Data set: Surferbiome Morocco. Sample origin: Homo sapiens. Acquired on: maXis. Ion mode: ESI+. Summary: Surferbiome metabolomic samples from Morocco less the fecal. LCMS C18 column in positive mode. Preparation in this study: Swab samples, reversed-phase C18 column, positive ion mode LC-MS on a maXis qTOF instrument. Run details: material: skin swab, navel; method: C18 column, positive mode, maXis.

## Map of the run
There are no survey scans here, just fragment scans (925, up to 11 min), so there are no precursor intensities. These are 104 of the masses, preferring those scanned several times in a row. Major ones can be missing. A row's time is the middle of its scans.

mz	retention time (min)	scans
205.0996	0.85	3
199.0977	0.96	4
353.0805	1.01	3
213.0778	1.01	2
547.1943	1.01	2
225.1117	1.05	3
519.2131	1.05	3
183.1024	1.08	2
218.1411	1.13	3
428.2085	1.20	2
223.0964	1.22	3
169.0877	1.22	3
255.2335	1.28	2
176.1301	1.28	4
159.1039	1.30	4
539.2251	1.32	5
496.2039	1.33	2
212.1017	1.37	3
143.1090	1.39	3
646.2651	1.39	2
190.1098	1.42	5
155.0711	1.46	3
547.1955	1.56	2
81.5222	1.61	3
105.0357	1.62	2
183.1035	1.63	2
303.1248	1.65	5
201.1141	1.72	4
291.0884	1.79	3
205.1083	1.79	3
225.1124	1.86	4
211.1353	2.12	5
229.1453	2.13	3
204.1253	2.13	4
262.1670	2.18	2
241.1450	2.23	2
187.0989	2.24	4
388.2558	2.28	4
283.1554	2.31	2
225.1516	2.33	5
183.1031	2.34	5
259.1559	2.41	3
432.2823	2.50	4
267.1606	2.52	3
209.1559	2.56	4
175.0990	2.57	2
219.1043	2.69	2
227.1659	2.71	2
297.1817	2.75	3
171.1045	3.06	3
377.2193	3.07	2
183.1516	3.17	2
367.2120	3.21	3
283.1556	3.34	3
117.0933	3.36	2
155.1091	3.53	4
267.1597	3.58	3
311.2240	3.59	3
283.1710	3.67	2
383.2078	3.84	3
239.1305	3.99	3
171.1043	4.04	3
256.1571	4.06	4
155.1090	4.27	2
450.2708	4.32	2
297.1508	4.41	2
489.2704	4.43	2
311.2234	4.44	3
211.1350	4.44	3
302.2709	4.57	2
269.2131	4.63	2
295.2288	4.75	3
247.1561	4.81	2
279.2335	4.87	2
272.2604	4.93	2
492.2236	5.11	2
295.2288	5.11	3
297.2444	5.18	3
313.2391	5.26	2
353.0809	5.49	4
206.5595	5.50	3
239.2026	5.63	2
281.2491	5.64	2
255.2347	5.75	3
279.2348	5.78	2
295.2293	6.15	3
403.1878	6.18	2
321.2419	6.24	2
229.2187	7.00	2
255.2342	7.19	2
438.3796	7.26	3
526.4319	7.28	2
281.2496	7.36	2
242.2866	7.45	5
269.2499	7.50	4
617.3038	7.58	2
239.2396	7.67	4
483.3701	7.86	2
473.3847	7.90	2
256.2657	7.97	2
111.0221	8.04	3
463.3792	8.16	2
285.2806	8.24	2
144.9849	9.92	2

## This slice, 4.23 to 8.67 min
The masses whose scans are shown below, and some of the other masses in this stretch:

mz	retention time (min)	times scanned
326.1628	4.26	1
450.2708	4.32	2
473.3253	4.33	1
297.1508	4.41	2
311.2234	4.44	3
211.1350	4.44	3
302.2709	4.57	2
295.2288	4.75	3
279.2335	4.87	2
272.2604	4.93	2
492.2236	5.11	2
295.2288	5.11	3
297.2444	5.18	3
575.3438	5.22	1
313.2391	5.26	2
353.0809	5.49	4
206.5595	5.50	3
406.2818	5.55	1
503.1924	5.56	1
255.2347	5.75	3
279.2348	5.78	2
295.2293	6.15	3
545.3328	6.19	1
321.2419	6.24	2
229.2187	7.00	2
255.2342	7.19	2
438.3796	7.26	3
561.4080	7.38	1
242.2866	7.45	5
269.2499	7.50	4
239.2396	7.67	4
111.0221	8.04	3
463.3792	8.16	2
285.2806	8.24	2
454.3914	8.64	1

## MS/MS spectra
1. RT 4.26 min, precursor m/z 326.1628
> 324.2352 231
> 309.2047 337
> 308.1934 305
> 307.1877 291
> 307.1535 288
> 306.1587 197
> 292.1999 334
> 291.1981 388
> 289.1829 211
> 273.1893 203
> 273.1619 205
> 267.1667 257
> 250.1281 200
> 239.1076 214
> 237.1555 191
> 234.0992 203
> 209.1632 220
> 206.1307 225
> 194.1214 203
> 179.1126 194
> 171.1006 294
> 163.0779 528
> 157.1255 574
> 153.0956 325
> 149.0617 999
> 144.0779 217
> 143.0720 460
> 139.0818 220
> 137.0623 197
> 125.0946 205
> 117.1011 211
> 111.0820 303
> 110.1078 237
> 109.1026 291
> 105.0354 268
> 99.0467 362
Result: Losses from the precursor: HF to 306.1587, C5H8O4 to 194.1214. Small ions: 109.1026 C8H13+. Formula: undetermined. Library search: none.

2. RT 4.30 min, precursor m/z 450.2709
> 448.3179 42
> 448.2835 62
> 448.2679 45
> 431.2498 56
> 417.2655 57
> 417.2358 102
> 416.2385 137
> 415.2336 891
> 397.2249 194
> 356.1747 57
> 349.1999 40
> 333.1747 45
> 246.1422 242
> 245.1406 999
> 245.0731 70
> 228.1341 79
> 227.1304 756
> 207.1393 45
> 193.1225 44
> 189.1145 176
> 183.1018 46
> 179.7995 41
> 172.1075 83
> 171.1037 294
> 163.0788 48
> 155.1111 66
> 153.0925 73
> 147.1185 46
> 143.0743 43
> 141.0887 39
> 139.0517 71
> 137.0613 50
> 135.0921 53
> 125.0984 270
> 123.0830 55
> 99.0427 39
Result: Ion formula probably C21H40NO9+.
Peak formulas, by exact mass:
  m/z 123.0830 C8H11O+
  m/z 125.0984 C8H13O+
  m/z 137.0613 C8H9O2+
  m/z 147.1185 C11H15+
  m/z 153.0925 C9H13O2+
  m/z 171.1037 C9H15O3+
  m/z 183.1018 C10H15O3+
  m/z 189.1145 C9H17O4+
  m/z 193.1225 C12H17O2+
  m/z 207.1393 C13H19O2+
  m/z 227.1304 C12H19O4+
  m/z 245.1406 C12H21O5+
  m/z 333.1747 C19H25O5+
  m/z 397.2249 C21H33O7+ loss of 2 H2O + NH3
  m/z 415.2336 C21H35O8+ loss of H2O + NH3

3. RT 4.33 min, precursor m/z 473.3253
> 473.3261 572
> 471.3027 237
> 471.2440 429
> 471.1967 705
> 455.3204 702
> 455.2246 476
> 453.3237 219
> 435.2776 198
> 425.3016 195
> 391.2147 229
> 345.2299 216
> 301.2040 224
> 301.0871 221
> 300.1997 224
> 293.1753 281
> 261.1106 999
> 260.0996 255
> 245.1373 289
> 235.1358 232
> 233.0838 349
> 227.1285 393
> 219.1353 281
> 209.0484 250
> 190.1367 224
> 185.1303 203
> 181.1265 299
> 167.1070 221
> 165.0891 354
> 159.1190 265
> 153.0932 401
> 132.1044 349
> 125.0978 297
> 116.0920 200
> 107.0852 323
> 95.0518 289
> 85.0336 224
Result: Ion formula probably C29H45O5+. The call may need more than this one scan.

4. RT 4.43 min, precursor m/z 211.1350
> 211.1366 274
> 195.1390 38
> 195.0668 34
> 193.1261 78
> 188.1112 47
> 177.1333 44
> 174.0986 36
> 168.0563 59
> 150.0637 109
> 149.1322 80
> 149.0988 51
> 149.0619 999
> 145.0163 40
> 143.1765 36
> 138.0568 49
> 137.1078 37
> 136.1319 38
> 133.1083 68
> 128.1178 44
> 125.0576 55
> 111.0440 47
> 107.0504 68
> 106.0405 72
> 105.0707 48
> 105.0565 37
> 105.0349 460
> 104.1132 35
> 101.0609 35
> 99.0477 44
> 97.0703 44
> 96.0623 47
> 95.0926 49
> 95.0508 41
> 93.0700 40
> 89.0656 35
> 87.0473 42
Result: Ion C12H19O3+, likely [M+H]+ of C12H18O3; structure open. (p = 0.90).
Peak formulas, by exact mass:
  m/z 95.0508 C6H7O+ loss of C6H12O2
  m/z 105.0349 C7H5O+
  m/z 105.0707 C8H9+ loss of C4H10O3
  m/z 107.0504 C7H7O+ loss of C5H12O2
  m/z 111.0440 C6H7O2+ loss of C6H12O
  m/z 149.0619 C9H9O2+
  m/z 149.0988 C10H13O+ loss of C2H6O2
  m/z 149.1322 C11H17+ loss of CH2O3
  m/z 193.1261 C12H17O2+ loss of H2O
  m/z 211.1366 precursor

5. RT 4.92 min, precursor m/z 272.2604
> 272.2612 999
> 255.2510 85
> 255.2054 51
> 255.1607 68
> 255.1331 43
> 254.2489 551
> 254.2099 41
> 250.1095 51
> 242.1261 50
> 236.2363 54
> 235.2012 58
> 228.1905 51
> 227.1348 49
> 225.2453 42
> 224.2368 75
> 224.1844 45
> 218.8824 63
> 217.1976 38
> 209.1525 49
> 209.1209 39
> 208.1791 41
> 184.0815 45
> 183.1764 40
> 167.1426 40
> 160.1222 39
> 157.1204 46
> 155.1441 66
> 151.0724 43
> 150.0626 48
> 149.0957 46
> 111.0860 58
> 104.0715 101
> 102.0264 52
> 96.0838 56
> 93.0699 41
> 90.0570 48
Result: The ion is C16H34NO2+. (p = 0.97).
Peak formulas, by exact mass:
  m/z 90.0570 C3H8NO2+ loss of C13H26
  m/z 93.0699 C7H9+
  m/z 104.0715 C4H10NO2+ loss of C12H24
  m/z 155.1441 C10H19O+ loss of C6H15NO
  m/z 183.1764 C12H23O+ loss of C4H11NO
  m/z 224.2368 C15H30N+ loss of CH4O2
  m/z 254.2489 C16H32NO+ loss of H2O
  m/z 272.2612 precursor

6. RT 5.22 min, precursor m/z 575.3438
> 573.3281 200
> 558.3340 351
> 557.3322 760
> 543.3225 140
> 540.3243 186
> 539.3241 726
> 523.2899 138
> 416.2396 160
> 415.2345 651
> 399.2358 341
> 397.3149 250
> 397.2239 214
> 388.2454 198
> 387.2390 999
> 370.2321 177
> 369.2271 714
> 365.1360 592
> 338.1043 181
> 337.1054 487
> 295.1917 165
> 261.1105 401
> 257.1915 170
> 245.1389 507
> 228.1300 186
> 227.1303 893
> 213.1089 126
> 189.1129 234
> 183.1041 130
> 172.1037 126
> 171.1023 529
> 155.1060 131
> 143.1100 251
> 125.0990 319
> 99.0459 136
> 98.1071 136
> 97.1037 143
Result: Ion C29H51O11+, likely [M+H]+ of C29H50O11; structure open. (p = 0.91).
Peak formulas, by exact mass:
  m/z 97.1037 C7H13+
  m/z 99.0459 C5H7O2+
  m/z 171.1023 C9H15O3+
  m/z 183.1041 C10H15O3+
  m/z 189.1129 C9H17O4+
  m/z 227.1303 C12H19O4+
  m/z 245.1389 C12H21O5+
  m/z 257.1915 C18H25O+
  m/z 295.1917 C17H27O4+
  m/z 369.2271 C20H33O6+
  m/z 387.2390 C20H35O7+ loss of C9H16O4
  m/z 397.2239 C21H33O7+ loss of C8H18O4
  m/z 397.3149 C27H41O2+
  m/z 415.2345 C21H35O8+ loss of C8H16O3
  m/z 523.2899 C28H43O9+
  m/z 539.3241 C29H47O9+ loss of 2 H2O
  m/z 543.3225 C28H47O10+ loss of CH4O
  m/z 557.3322 C29H49O10+ loss of H2O

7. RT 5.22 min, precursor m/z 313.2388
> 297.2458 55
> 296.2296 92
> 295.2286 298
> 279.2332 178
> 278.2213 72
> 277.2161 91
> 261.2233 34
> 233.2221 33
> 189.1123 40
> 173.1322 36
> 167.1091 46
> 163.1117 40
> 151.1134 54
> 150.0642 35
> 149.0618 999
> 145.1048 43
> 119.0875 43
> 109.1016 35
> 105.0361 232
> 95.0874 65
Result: Ion formula probably C18H33O4+. (p = 0.90).
Peak formulas, by exact mass:
  m/z 95.0874 C7H11+
  m/z 105.0361 C7H5O+
  m/z 119.0875 C9H11+
  m/z 149.0618 C9H9O2+
  m/z 151.1134 C10H15O+ loss of C8H18O3
  m/z 167.1091 C10H15O2+ loss of C8H18O2
  m/z 277.2161 C18H29O2+ loss of 2 H2O
  m/z 295.2286 C18H31O3+ loss of H2O

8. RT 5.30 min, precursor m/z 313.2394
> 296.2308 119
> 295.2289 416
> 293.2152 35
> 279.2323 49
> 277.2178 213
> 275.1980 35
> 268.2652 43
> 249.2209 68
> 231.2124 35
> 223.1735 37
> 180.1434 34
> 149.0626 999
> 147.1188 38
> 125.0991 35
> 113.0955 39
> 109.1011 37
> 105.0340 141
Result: Ion C18H33O4+, likely [M+H]+ of C18H32O4; structure open. (p = 0.80).
Peak formulas, by exact mass:
  m/z 105.0340 C7H5O+
  m/z 149.0626 C9H9O2+
  m/z 249.2209 C17H29O+ loss of CH2O2 + H2O
  m/z 277.2178 C18H29O2+ loss of 2 H2O
  m/z 295.2289 C18H31O3+ loss of H2O

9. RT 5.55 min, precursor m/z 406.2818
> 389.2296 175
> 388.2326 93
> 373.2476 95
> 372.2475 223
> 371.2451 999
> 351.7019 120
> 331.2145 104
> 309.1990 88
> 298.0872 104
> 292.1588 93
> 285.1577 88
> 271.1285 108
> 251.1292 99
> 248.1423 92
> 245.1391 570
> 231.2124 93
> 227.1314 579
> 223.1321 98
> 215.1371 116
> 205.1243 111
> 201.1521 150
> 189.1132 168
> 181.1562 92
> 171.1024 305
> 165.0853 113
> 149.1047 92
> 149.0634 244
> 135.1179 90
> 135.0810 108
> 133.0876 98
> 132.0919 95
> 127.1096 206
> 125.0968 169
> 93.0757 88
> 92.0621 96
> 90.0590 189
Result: The ion is C20H40NO7+. This ion alone may not settle the call. (p = 0.96).
Peak formulas, by exact mass:
  m/z 125.0968 C8H13O+
  m/z 133.0876 C6H13O3+
  m/z 135.0810 C9H11O+
  m/z 135.1179 C10H15+
  m/z 171.1024 C9H15O3+
  m/z 189.1132 C9H17O4+
  m/z 205.1243 C13H17O2+
  m/z 231.2124 C17H27+
  m/z 245.1391 C12H21O5+ loss of C8H19NO2
  m/z 331.2145 C17H31O6+ loss of C3H9NO
  m/z 371.2451 C20H35O6+ loss of H2O + NH3

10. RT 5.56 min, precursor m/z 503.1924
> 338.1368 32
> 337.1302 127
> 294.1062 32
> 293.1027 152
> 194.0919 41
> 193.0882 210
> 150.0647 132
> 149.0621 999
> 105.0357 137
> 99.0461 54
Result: Ion C26H31O10+, likely [M+H]+ of C26H30O10; structure open. (p = 0.96).
Peak formulas, by exact mass:
  m/z 99.0461 C5H7O2+
  m/z 105.0357 C7H5O+
  m/z 149.0621 C9H9O2+
  m/z 193.0882 C11H13O3+
  m/z 293.1027 C15H17O6+
  m/z 337.1302 C17H21O7+ loss of C9H10O3
Chance of each structure for C26H30O10 [M+H]+:
  O=C(CCC(=O)OCCOCCOC(=O)c1ccccc1)OCCOCCOC(=O)c1ccccc1 (in silico): 22%
  none of these: 78%

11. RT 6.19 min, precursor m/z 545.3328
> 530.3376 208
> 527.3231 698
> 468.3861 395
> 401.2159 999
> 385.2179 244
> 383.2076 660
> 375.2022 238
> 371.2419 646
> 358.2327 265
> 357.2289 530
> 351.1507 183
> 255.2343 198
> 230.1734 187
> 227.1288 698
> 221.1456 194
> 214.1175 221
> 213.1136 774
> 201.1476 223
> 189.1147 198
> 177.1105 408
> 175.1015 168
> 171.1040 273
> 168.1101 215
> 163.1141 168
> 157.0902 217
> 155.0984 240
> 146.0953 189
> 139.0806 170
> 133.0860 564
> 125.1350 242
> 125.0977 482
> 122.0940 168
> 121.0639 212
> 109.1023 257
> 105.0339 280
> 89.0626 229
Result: Losses from the precursor: H2O to 527.3231. Small ions: 125.1350 C9H17+. Formula: undetermined. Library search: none.

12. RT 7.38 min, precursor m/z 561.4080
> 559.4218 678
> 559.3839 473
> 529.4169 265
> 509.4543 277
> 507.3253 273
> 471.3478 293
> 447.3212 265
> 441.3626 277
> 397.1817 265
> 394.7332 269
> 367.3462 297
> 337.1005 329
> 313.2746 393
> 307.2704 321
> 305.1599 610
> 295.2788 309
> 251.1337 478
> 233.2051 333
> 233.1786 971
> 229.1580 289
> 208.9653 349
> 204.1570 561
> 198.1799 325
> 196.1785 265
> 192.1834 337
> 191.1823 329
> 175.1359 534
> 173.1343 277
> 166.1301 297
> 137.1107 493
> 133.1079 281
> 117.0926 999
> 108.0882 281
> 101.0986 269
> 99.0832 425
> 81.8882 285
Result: Small ions: 101.0986 C6H13O+. Formula: undetermined. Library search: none.

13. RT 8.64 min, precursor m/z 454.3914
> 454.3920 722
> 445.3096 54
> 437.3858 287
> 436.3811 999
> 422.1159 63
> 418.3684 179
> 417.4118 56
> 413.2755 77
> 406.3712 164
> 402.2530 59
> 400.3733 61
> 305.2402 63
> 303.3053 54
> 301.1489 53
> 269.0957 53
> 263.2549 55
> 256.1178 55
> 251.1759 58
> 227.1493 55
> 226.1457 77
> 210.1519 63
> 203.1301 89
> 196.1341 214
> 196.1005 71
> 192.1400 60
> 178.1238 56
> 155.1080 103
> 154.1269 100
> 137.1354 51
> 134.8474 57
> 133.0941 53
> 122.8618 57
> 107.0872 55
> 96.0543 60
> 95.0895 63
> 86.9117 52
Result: Ion formula probably C27H52NO4+. (p = 0.59).
Peak formulas, by exact mass:
  m/z 107.0872 C8H11+
  m/z 155.1080 C9H15O2+
  m/z 178.1238 C11H16NO+
  m/z 192.1400 C12H18NO+
  m/z 196.1005 C10H14NO3+
  m/z 196.1341 C11H18NO2+
  m/z 203.1301 C10H19O4+
  m/z 210.1519 C12H20NO2+
  m/z 226.1457 C12H20NO3+
  m/z 303.3053 C22H39+ loss of C5H13NO4
  m/z 406.3712 C26H48NO2+ loss of CH4O2
  m/z 418.3684 C27H48NO2+ loss of 2 H2O
  m/z 436.3811 C27H50NO3+ loss of H2O
  m/z 454.3920 precursor

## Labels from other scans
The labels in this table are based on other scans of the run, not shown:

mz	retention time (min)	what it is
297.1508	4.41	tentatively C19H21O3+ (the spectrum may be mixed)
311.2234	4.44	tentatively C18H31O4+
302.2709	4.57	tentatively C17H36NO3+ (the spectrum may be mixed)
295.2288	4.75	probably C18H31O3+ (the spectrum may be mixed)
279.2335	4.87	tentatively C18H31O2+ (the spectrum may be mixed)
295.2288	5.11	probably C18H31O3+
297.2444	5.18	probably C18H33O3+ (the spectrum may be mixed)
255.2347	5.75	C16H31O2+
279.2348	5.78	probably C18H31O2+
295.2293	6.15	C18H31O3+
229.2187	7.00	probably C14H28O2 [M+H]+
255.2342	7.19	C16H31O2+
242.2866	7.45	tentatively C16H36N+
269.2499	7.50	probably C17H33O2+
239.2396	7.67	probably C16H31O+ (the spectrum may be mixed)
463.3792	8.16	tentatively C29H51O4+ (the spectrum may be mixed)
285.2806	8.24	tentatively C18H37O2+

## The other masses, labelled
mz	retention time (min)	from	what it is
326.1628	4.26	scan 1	not assigned
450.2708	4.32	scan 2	tentatively C21H40NO9+
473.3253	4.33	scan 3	tentatively C29H45O5+
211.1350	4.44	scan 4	probably C12H18O3 [M+H]+
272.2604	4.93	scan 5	C16H34NO2+
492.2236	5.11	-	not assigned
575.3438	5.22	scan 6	probably C29H50O11 [M+H]+
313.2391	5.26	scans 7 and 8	probably C18H32O4 [M+H]+
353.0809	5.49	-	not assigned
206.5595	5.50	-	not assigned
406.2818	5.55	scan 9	probably C20H40NO7+
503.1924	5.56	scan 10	probably C26H30O10 [M+H]+
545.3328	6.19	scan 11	not assigned
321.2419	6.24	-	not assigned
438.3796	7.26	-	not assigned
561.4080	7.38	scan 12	not assigned
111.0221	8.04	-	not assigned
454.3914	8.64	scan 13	tentatively C27H52NO4+